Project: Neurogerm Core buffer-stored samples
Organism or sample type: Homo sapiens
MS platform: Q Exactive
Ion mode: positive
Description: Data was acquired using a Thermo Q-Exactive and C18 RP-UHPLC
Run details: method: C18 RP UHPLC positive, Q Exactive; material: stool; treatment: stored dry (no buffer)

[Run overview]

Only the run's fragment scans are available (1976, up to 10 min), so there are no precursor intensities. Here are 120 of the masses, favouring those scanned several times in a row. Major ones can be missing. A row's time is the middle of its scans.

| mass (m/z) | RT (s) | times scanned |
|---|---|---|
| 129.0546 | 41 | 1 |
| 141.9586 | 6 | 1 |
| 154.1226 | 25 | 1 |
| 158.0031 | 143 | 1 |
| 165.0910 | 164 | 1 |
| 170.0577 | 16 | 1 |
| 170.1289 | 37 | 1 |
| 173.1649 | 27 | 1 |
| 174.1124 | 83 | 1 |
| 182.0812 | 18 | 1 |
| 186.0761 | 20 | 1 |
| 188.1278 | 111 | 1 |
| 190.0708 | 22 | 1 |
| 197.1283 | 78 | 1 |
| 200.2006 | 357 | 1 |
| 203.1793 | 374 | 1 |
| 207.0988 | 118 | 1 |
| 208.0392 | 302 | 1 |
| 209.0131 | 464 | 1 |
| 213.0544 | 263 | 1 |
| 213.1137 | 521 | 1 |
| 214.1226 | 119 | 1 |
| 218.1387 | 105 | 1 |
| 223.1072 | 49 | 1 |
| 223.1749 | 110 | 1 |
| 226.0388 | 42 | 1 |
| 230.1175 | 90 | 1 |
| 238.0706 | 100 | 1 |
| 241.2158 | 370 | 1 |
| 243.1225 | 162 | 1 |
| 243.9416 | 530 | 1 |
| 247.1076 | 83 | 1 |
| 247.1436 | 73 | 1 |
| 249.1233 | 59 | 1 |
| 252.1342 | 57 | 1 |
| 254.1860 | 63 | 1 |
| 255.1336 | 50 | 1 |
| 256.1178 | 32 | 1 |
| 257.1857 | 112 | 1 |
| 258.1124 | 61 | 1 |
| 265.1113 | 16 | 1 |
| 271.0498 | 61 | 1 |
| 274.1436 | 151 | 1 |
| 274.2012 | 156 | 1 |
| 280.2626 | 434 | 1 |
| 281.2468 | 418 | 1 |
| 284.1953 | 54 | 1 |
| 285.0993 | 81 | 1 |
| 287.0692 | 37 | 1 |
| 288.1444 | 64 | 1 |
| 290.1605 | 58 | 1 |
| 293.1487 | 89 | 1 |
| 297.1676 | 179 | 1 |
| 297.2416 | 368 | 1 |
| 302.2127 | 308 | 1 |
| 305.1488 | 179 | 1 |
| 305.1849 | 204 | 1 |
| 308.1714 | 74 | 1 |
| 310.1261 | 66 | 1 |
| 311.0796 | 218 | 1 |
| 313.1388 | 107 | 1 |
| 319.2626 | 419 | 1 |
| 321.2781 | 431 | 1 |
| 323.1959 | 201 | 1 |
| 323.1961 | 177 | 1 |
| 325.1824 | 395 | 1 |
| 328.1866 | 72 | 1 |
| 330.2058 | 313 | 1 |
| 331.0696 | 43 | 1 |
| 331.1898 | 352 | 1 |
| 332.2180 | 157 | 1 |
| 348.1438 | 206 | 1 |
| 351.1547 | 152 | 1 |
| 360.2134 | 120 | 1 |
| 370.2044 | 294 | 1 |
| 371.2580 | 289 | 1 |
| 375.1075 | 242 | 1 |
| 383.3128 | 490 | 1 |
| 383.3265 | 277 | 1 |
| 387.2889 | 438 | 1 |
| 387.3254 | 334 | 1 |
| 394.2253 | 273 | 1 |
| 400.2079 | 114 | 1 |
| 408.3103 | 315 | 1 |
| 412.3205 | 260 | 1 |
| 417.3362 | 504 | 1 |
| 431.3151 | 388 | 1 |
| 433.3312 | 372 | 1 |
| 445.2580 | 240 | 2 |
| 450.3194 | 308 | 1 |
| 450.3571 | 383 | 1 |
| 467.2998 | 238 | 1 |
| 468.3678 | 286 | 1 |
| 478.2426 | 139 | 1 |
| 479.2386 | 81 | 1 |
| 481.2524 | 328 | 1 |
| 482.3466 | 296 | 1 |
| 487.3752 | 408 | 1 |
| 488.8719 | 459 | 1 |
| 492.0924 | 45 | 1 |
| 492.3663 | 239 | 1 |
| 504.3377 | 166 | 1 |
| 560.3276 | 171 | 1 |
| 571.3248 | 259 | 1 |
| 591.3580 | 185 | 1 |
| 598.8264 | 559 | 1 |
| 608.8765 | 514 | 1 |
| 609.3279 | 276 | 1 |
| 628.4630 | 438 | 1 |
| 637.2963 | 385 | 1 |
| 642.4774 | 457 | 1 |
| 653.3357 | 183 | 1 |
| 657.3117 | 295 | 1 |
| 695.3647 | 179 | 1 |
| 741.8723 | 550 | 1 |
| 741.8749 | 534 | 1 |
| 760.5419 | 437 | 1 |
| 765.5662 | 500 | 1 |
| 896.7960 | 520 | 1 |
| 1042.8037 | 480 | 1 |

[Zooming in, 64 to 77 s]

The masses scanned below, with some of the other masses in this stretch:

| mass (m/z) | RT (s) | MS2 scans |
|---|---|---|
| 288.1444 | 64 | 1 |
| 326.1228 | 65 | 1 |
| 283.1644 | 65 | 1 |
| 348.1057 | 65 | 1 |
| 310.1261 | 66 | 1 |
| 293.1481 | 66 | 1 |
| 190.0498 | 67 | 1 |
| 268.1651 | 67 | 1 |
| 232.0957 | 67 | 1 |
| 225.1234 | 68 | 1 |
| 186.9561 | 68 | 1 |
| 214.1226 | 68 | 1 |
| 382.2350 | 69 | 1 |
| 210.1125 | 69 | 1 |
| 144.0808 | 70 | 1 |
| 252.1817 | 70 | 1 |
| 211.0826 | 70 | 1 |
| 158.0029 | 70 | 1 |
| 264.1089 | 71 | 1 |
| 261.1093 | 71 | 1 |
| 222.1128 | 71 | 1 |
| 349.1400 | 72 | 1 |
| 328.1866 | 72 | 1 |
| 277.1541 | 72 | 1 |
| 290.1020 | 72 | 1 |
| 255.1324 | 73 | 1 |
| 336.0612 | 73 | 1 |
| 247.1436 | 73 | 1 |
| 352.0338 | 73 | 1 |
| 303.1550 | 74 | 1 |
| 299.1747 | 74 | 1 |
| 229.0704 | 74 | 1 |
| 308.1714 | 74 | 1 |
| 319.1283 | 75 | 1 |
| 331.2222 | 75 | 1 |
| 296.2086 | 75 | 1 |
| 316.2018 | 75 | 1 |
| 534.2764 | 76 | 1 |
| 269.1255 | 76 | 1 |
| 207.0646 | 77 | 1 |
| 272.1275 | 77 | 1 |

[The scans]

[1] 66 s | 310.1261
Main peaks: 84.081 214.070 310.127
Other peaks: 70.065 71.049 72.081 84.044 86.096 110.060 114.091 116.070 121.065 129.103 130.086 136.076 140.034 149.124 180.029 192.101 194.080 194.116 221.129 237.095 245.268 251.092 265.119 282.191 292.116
Best ion formula, uncertain: C13H21NNaO6+. Another ion of the same compound would help confirm this. Estimated probability 0.77.

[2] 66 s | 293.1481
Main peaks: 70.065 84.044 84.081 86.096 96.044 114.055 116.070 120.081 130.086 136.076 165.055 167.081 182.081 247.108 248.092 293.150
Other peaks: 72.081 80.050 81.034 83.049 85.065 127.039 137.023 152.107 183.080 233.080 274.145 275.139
Assigned product ions: 114.055 C5H8NO2+, 96.044 C5H6NO+, 70.065 C4H8N+. Best ion formula, uncertain: C15H21N2O4+. Estimated probability 0.85.

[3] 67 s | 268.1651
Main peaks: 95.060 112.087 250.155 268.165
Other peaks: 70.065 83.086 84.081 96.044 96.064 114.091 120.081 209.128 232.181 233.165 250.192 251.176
Fragments: 250.155 C13H20N3O2+, 112.087 C5H10N3+, 95.060 C5H7N2+, 84.081 C5H10N+. Ion C13H22N3O3+, likely [M+H]+ of C13H21N3O3; structure open. Estimated probability 0.97. Likely class: Fatty Acyls.
Candidates for C13H21N3O3 [M+H]+, with the chance of each:
  0.18 O=C(O)CCCCCCC(=O)NCCc1cnc[nH]1 (in silico)
  0.82 other

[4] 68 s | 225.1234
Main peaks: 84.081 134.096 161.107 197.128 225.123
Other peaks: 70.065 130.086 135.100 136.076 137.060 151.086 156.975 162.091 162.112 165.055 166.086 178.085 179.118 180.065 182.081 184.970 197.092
Assigned product ions: 197.128 C10H17N2O2+, 161.107 C10H13N2+, 134.096 C9H12N+. Ion C11H17N2O3+, likely [M+H]+ of C11H16N2O3; structure open. Estimated probability 0.78. Likely class: Carboxylic acids and derivatives.

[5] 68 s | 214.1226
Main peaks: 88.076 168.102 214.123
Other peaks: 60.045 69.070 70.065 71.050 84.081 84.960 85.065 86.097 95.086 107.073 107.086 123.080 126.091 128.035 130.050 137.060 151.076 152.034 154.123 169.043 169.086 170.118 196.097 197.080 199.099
By mass alone: 95.086 C7H11+, 71.050 C4H7O+, 70.065 C4H8N+, 69.070 C5H9+, 60.045 C2H6NO+.

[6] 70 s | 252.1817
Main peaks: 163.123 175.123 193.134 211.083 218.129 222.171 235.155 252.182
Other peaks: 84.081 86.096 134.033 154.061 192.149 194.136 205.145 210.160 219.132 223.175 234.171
Best ion formula, uncertain: C12H22N5O+. Estimated probability 0.68.
Candidates for C12H21N5O [M+H]+, with the chance of each:
  0.26 Arglecin, CC(C)Cc1ncc(CCCNC(=N)N)[nH]c1=O
  0.13 CC(C)C1C(=O)C(CCCNC(=N)N)=NC=C1N
  0.61 other

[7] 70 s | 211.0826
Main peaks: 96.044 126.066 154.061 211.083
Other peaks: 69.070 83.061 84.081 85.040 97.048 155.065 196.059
Assigned ions: 154.061 C6H8N3O2+, 126.066 C5H8N3O+. Composition C8H11N4O3+; not identified further. Estimated probability 1.00.

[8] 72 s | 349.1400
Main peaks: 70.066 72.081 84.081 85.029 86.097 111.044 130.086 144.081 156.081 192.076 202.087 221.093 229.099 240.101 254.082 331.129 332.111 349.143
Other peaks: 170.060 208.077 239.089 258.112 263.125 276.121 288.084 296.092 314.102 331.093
Neutral losses: H2O to 331.129. Candidate ion formulas, none certain: C17H21N2O6+, score 0.83. Under C17H21N2O6+: assigned product ions: 332.111 C17H18NO6+, 331.129 C17H19N2O5+, 202.087 C12H12NO2+, 156.081 C11H10N+, 84.081 C5H10N+, 70.066 C4H8N+.

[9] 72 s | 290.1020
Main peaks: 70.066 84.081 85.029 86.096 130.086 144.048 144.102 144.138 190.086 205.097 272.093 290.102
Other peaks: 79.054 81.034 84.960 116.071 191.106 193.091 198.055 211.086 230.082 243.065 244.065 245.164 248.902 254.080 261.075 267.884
Neutral losses: C2H4O2 to 230.082. Assigned product ions: 84.081 C5H10N+, 70.066 C4H8N+. Best ion formula, uncertain: C15H16NO5+.

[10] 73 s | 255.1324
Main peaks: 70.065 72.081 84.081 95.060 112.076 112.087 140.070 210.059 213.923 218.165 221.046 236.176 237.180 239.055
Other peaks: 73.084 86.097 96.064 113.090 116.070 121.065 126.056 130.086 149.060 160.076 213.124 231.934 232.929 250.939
Best ion formula, uncertain: C10H20N2NaO4+. The call may need more than this one scan. Estimated probability 0.68.

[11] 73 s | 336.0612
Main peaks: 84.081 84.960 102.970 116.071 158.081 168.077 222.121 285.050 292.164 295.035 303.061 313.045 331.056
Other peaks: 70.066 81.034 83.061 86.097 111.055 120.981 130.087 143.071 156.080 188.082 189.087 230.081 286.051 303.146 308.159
By mass alone: 116.071 C5H10NO2+, 111.055 C5H7N2O+, 84.081 C5H10N+, 81.034 C5H5O+, 70.066 C4H8N+.

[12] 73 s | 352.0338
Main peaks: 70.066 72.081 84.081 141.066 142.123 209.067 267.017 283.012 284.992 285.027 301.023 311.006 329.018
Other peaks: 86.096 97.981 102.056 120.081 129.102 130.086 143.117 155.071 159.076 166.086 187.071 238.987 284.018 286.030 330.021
By mass alone: 142.123 C8H16NO+, 141.066 C6H9N2O2+, 84.081 C5H10N+, 72.081 C4H10N+, 70.066 C4H8N+.

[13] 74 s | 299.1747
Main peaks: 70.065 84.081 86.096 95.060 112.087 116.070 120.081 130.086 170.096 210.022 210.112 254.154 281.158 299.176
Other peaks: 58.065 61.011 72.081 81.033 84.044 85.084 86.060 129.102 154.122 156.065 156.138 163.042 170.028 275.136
Neutral losses: CH3NO to 254.154. Peaks explained: 170.096 C12H12N+, 130.086 C6H12NO2+, 84.081 C5H10N+. Best ion formula, uncertain: C18H23N2O2+. Estimated probability 0.73.

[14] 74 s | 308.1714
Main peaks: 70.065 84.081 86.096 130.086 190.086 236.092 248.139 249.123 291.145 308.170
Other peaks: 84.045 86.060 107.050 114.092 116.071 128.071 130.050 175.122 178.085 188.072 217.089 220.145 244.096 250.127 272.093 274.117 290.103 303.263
Neutral losses: NH3 to 291.145. By mass alone: 130.086 C6H12NO2+, 128.071 C6H10NO2+, 86.096 C5H12N+, 84.081 C5H10N+, 70.065 C4H8N+.

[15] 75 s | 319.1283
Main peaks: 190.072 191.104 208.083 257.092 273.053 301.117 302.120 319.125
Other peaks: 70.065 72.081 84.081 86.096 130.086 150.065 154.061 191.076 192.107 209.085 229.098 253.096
Neutral losses: H2O to 301.117. Best ion formula, uncertain: C16H19N2O5+. Another ion of the same compound would help confirm this. Estimated probability 0.55.

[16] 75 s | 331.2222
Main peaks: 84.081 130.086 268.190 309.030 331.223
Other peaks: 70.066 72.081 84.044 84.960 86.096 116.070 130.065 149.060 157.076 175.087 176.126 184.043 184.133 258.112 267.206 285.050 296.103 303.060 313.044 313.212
Assigned product ions: 268.190 C15H26NO3+, 149.060 C9H9O2+, 130.086 C6H12NO2+, 84.081 C5H10N+. Ion C16H31N2O5+, likely [M+H]+ of C16H30N2O5; structure open. Estimated probability 0.93. Likely class: Carboxylic acids and derivatives.
Candidates for C16H30N2O5 [M+H]+, with the chance of each:
  0.12 NC(CCCCNC(=O)CCCCCCCCC(=O)O)C(=O)O (in silico)
  0.07 NCCCCC(NC(=O)CCCCCCCCC(=O)O)C(=O)O (in silico)
  0.81 other

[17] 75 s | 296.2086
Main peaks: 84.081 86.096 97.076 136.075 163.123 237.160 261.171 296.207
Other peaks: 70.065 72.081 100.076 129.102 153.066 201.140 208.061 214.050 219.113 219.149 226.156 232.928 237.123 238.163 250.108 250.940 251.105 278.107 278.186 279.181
Neutral losses: H2O + NH3 to 261.171. Candidate ion formulas, none certain: C14H26N5O2+, score 0.58. The first would be C14H25N5O2 as [M+H]+. Under C14H26N5O2+: assigned ions: 237.160 C13H21N2O2+, 163.123 C10H15N2+.

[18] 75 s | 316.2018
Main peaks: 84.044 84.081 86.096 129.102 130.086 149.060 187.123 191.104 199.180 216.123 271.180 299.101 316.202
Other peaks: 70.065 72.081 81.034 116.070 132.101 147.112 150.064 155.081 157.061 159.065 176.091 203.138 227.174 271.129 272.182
Neutral losses: CH3NO to 271.180. Best ion formula, uncertain: C18H26N3O2+. Another ion of the same compound would help confirm this. Estimated probability 0.66.

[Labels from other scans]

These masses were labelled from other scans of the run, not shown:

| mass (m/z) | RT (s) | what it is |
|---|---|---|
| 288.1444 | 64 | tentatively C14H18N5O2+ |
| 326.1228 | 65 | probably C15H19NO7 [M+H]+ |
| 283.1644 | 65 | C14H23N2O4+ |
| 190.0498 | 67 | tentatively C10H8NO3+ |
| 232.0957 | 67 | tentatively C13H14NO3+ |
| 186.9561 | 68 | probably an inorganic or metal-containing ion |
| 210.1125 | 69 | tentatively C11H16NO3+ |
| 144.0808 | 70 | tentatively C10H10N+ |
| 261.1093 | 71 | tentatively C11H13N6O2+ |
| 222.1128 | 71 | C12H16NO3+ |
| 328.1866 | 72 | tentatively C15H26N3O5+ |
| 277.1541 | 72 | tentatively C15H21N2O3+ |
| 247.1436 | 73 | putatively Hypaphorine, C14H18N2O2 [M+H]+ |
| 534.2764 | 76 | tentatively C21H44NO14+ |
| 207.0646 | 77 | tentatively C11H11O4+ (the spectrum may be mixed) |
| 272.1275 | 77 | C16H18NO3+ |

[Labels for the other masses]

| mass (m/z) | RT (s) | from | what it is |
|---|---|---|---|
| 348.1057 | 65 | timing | probably [M+Na]+ of the molecule that gives 326.1228 (C15H19NO7) |
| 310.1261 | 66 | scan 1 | tentatively C13H21NNaO6+ |
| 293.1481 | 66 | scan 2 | tentatively C15H21N2O4+ |
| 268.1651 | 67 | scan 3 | probably C13H21N3O3 [M+H]+ |
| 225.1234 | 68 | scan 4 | probably C11H16N2O3 [M+H]+ |
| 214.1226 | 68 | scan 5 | not assigned |
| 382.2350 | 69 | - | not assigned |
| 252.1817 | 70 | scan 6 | tentatively C12H22N5O+ |
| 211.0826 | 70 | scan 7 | C8H11N4O3+ |
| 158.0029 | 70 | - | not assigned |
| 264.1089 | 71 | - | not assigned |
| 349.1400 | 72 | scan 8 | not assigned |
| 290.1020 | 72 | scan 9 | tentatively C15H16NO5+ |
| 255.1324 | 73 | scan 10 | tentatively C10H20N2NaO4+ |
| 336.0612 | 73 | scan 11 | not assigned |
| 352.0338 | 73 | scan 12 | not assigned |
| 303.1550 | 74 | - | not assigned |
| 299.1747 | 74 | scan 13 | tentatively C18H23N2O2+ |
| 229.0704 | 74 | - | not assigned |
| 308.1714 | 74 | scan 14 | not assigned |
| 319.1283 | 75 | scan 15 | tentatively C16H19N2O5+ |
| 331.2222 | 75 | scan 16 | probably C16H30N2O5 [M+H]+ |
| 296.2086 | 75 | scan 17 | not assigned |
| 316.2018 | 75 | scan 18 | tentatively C18H26N3O2+ |
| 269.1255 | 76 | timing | probably [M+Na]+ of the molecule that gives 247.1436 (putatively Hypaphorine) |

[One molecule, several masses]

- At 65 s, 2 masses probably come from one molecule, C15H19NO7: 326.1228 [M+H]+ and 348.1057 [M+Na]+.
- At 73 s, 2 masses probably come from one molecule, putatively Hypaphorine (C14H18N2O2): 247.1436 [M+H]+ and 269.1255 [M+Na]+.